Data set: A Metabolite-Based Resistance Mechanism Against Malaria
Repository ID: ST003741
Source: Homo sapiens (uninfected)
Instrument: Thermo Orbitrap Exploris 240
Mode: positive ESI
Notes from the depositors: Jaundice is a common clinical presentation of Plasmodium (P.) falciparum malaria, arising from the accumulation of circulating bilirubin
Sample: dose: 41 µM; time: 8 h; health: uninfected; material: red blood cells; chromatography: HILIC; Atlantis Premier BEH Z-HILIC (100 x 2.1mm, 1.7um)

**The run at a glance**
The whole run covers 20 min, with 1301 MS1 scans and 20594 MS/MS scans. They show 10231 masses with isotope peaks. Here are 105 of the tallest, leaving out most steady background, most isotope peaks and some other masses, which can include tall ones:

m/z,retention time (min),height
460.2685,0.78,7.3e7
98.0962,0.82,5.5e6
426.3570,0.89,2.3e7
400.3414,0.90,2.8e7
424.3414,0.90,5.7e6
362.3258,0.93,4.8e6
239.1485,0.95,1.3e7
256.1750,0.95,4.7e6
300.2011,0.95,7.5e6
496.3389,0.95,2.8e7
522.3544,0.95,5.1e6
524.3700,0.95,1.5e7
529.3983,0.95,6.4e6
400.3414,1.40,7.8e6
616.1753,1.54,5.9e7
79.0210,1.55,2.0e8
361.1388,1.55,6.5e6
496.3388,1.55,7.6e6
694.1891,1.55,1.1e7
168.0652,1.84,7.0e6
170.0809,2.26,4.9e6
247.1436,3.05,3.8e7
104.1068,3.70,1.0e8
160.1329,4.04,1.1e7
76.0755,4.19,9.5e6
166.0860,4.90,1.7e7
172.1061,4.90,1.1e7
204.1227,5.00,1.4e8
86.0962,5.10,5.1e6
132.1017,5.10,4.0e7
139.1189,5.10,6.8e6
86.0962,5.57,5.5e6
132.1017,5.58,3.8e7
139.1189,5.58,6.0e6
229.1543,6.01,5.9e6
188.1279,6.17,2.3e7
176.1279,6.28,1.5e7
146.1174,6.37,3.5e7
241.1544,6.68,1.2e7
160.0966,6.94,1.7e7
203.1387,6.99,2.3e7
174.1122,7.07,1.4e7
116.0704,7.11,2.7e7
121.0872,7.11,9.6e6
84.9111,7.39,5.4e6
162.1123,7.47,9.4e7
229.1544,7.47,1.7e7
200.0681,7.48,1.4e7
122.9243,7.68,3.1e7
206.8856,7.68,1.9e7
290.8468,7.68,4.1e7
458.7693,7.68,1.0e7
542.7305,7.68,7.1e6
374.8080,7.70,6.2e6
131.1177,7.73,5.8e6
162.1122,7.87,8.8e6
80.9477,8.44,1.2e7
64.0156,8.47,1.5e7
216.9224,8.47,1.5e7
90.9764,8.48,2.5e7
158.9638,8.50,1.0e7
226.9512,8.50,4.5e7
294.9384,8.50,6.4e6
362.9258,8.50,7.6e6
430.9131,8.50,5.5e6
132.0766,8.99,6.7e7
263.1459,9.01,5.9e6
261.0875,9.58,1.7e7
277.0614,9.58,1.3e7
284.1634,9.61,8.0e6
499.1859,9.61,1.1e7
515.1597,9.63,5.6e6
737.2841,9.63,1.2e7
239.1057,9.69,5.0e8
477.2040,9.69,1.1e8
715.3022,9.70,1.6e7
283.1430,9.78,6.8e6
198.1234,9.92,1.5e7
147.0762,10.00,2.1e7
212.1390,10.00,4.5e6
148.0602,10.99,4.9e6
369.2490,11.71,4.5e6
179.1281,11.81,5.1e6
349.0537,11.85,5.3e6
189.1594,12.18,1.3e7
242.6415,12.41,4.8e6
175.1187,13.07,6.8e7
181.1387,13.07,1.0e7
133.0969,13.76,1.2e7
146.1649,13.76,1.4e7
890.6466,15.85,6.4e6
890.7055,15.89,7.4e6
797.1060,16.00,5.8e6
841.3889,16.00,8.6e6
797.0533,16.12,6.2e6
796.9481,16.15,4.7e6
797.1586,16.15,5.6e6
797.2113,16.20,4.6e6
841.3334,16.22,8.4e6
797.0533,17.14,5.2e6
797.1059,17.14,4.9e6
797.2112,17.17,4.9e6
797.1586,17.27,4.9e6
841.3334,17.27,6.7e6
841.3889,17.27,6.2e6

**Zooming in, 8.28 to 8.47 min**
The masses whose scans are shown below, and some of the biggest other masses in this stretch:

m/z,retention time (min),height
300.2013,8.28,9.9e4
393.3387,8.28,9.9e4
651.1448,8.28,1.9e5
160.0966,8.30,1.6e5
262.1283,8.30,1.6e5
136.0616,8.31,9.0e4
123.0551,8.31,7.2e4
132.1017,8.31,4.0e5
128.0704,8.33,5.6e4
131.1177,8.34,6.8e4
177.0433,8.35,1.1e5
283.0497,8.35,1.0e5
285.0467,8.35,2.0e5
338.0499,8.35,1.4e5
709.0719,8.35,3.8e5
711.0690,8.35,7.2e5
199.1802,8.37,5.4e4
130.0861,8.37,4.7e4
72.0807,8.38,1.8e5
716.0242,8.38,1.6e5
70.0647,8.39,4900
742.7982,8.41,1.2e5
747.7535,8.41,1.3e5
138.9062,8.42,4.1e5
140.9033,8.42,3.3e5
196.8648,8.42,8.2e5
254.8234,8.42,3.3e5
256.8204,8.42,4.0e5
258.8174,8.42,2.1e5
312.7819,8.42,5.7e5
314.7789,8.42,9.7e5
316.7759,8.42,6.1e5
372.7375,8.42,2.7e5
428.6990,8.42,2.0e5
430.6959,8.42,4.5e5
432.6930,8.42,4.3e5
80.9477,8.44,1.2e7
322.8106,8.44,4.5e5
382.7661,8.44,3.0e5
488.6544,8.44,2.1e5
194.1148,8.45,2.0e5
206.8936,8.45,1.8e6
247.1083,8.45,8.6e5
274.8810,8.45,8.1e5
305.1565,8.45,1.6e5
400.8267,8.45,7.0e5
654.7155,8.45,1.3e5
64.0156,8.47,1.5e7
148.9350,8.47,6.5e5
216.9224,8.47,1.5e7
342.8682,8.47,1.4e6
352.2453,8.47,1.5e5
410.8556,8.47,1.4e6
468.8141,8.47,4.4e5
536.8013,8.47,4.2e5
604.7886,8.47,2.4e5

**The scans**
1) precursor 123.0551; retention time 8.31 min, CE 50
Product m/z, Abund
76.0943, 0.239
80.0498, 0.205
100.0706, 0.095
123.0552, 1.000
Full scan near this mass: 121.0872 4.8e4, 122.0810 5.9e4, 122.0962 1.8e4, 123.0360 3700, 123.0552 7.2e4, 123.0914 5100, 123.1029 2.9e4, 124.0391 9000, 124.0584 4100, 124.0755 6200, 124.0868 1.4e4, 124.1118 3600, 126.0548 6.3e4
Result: Tentative composition C6H7N2O+.

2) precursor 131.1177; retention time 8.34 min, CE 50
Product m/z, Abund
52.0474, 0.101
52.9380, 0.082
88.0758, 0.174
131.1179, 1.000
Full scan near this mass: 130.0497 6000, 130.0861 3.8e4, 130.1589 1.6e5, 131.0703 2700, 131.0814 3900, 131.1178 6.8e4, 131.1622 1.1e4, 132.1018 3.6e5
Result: Likely formula C6H14N2O ([M+H]+, ion C6H15N2O+).

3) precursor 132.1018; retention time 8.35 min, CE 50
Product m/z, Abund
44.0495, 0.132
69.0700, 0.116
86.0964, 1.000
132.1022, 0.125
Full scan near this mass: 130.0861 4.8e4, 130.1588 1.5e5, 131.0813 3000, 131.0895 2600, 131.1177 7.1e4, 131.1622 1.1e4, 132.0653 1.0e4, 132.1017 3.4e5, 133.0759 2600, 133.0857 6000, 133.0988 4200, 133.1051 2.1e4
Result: [M+H]+ of C6H13NO2; probably Leucine, CC(C)CC(N)C(=O)O or a near isomer. Confidence 0.82.

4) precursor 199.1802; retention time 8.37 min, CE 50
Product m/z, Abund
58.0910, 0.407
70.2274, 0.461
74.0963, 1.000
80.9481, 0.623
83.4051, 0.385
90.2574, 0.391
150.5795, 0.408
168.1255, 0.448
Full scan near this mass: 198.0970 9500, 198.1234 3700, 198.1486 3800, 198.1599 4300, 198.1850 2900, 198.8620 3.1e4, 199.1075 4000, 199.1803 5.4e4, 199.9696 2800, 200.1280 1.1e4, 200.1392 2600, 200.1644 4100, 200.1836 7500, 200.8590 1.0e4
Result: Tentative composition C11H23N2O+. This scan alone may not settle the call. Some main peaks are unassigned, so the spectrum may be mixed.

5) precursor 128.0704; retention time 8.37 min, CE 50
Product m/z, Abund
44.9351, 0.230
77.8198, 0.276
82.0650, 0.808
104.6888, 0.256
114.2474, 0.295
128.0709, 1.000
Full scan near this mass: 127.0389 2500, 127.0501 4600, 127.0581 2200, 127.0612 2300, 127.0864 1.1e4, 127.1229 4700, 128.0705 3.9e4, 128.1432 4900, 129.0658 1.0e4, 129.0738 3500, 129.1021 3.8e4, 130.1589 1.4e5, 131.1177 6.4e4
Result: The ion is C6H10NO2+. This scan alone may not settle the call.

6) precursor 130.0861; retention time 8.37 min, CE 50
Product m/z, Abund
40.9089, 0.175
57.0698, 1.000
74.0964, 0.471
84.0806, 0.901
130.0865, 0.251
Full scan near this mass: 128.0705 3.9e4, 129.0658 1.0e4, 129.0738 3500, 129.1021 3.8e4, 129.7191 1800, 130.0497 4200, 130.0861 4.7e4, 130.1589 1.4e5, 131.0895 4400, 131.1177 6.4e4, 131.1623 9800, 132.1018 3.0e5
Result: Likely formula C6H11NO2 ([M+H]+, ion C6H12NO2+). Confidence 0.71. The spectrum may be mixed.
Structure candidates for C6H11NO2 [M+H]+, most likely first: Pipecolic acid, O=C(O)C1CCCCN1 0.14; other 0.86

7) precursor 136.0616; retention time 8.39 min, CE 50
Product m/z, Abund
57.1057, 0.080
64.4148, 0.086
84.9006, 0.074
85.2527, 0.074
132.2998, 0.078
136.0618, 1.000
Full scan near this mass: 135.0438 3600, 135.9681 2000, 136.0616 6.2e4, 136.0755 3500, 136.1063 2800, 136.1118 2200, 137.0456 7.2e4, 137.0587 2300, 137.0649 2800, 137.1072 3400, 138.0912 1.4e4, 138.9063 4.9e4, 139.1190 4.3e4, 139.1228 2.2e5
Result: Tentative composition C5H6N5+. Possibly formed in the source.

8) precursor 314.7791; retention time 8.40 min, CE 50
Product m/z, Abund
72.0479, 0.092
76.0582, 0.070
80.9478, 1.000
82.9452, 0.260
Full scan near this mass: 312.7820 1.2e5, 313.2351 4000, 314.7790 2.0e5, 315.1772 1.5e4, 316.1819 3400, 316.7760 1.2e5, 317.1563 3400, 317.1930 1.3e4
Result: Likely inorganic or metal-containing ion. This scan alone may not settle the call. Confidence 0.78.

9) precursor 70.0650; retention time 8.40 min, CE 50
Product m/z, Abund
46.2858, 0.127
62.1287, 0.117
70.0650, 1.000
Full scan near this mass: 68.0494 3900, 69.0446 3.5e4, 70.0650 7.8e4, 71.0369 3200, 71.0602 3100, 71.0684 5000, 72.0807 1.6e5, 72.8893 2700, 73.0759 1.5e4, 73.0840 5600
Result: The ion is C4H8N+. Another ion of the same compound would help confirm this.

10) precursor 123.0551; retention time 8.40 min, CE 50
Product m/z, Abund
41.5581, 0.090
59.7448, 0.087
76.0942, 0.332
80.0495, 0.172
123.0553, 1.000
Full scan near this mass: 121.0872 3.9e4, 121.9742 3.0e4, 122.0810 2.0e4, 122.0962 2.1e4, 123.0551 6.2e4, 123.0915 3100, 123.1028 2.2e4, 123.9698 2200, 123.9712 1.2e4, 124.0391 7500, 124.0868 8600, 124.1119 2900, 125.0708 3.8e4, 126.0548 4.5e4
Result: The ion is C6H7N2O+. This scan alone may not settle the call.

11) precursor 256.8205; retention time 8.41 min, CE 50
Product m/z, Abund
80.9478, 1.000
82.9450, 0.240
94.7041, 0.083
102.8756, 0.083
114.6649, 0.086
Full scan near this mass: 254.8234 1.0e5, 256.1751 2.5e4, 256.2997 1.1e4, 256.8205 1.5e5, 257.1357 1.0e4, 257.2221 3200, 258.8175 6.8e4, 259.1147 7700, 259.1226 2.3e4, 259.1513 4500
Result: Likely inorganic or metal-containing ion. This scan alone may not settle the call. Confidence 0.78.

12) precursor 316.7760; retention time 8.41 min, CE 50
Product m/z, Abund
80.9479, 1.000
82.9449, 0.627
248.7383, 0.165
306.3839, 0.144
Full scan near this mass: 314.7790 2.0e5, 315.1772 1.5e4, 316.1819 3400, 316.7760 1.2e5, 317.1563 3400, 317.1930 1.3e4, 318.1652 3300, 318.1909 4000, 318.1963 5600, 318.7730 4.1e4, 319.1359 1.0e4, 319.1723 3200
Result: Likely inorganic or metal-containing ion. This scan alone may not settle the call. Confidence 0.78.

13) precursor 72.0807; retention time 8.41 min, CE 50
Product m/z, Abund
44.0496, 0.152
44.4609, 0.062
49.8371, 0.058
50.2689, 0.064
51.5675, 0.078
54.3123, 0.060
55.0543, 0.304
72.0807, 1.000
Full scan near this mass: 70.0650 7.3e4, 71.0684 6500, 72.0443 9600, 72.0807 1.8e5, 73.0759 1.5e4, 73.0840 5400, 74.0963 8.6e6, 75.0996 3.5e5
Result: Assigned product ions: 55.0543 C4H7+, 44.0496 C2H6N+. Likely formula C4H9N ([M+H]+, ion C4H10N+). Confidence 0.88.
Structure candidates for C4H9N [M+H]+, most likely first: Pyrrolidine, C1CCNC1 0.18; butan-1-imine, CCCC=N 0.03; other 0.79

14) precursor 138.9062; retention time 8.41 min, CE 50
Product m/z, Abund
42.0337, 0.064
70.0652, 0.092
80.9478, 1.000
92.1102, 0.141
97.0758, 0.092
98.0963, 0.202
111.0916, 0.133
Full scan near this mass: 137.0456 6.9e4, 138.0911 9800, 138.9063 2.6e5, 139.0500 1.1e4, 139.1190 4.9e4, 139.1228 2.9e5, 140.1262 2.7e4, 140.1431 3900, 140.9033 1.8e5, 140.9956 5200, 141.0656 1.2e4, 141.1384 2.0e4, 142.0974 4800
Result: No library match. Formula: undetermined. The spectrum may be mixed.

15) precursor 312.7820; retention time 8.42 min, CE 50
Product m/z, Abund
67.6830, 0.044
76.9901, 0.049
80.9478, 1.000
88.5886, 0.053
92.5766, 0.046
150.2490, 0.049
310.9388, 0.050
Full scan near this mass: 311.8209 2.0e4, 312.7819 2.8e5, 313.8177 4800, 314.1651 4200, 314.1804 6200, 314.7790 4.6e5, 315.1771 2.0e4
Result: Likely inorganic or metal-containing ion. This scan alone may not settle the call. Confidence 0.78.

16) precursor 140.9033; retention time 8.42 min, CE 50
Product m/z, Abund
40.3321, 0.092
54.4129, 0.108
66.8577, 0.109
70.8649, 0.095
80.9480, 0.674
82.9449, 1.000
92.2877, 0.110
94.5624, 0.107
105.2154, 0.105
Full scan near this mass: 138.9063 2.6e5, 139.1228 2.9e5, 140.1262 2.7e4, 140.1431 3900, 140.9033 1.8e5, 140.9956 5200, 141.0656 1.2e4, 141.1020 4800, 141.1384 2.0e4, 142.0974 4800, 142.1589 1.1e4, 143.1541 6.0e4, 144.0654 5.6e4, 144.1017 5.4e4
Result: [M+Na]+ of CHCl3, probably Chloroform, ClC(Cl)Cl. Some main peaks are unassigned, so the spectrum may be mixed.

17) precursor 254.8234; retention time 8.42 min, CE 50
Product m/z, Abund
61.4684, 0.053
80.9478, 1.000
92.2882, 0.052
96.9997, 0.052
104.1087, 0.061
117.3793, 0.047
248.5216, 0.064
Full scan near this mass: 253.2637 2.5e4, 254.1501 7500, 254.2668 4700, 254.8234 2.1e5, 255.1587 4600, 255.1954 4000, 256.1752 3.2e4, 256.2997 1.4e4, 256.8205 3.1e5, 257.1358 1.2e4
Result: Likely salt cluster ion: Cl4Na5+. This scan alone may not settle the call. Confidence 0.95.

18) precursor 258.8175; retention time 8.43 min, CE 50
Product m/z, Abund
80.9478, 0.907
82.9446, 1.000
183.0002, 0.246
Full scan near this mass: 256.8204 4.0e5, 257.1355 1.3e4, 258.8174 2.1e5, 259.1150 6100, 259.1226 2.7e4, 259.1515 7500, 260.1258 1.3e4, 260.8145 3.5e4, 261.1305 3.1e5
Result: Comes out with scan 16, and together they fit one molecule, CHCl3, as [M+Na]+ there and [2M+Na]+ here. That would make the ion C2H2Cl6Na+.

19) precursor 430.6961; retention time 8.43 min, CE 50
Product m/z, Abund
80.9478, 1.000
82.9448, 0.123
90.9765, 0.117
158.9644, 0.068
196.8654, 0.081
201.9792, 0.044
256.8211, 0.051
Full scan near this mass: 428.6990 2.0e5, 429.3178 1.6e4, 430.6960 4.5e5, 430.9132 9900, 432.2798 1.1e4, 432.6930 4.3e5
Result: Likely inorganic or metal-containing ion. Confidence 0.80.

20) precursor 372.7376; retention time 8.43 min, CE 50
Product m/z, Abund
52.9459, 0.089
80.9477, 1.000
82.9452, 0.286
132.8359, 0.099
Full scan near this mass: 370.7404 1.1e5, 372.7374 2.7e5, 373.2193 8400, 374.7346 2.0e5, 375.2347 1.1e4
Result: Likely inorganic or metal-containing ion. This scan alone may not settle the call. Confidence 0.78.

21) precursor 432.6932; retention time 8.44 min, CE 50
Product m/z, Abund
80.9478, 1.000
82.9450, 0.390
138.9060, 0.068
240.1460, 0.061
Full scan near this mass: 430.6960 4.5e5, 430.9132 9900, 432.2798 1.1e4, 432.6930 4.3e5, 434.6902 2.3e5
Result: Likely inorganic or metal-containing ion. This scan alone may not settle the call. Confidence 0.78.

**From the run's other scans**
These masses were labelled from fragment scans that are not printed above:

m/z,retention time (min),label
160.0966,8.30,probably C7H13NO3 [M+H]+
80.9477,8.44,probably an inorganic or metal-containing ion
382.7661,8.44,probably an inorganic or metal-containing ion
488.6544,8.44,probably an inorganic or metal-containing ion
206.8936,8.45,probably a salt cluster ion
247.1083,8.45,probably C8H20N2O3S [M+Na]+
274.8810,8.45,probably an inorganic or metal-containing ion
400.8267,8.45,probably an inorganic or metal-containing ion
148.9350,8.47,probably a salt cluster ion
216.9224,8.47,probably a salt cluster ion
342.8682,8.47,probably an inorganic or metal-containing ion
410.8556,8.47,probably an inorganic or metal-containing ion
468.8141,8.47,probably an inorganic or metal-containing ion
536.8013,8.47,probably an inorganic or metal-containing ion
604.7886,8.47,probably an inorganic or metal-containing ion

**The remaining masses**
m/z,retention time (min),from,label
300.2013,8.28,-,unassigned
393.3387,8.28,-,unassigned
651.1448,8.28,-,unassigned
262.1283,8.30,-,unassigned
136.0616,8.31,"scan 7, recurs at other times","tentatively C5H6N5+ (perhaps background, or a peak's tail)"
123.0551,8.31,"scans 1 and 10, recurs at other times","tentatively C6H7N2O+ (perhaps background, or a peak's tail)"
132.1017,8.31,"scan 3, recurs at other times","likely Leucine or an isomer, C6H13NO2 [M+H]+ (perhaps background, or a peak's tail)"
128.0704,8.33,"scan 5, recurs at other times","probably C6H10NO2+ (perhaps background, or a peak's tail)"
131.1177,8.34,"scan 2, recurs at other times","probably C6H14N2O [M+H]+ (perhaps background, or a peak's tail)"
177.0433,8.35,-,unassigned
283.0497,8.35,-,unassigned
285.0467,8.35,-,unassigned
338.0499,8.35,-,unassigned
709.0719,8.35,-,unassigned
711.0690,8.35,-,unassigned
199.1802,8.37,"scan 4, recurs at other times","tentatively C11H23N2O+ (the spectrum may be mixed) (perhaps background, or a peak's tail)"
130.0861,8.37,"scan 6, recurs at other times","probably C6H11NO2 [M+H]+ (the spectrum may be mixed) (perhaps background, or a peak's tail)"
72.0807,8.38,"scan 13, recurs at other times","probably C4H9N [M+H]+ (perhaps background, or a peak's tail)"
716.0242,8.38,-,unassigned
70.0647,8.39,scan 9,probably C4H8N+
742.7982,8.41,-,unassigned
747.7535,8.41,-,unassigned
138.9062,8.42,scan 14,unassigned
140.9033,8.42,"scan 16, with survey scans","probably an isotope peak of 138.9062, and not the ion that its scan alone suggests"
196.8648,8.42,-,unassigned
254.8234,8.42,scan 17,probably a salt cluster ion
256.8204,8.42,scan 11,probably an inorganic or metal-containing ion
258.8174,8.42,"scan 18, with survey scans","probably an isotope peak of 256.8204, and not the ion that its scan alone suggests"
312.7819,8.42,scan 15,probably an inorganic or metal-containing ion
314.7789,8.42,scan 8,probably an inorganic or metal-containing ion
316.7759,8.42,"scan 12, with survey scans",probably an isotope peak of 314.7789
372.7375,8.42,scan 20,probably an inorganic or metal-containing ion
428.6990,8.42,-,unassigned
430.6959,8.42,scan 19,probably an inorganic or metal-containing ion
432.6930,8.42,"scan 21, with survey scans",probably an isotope peak of 430.6959
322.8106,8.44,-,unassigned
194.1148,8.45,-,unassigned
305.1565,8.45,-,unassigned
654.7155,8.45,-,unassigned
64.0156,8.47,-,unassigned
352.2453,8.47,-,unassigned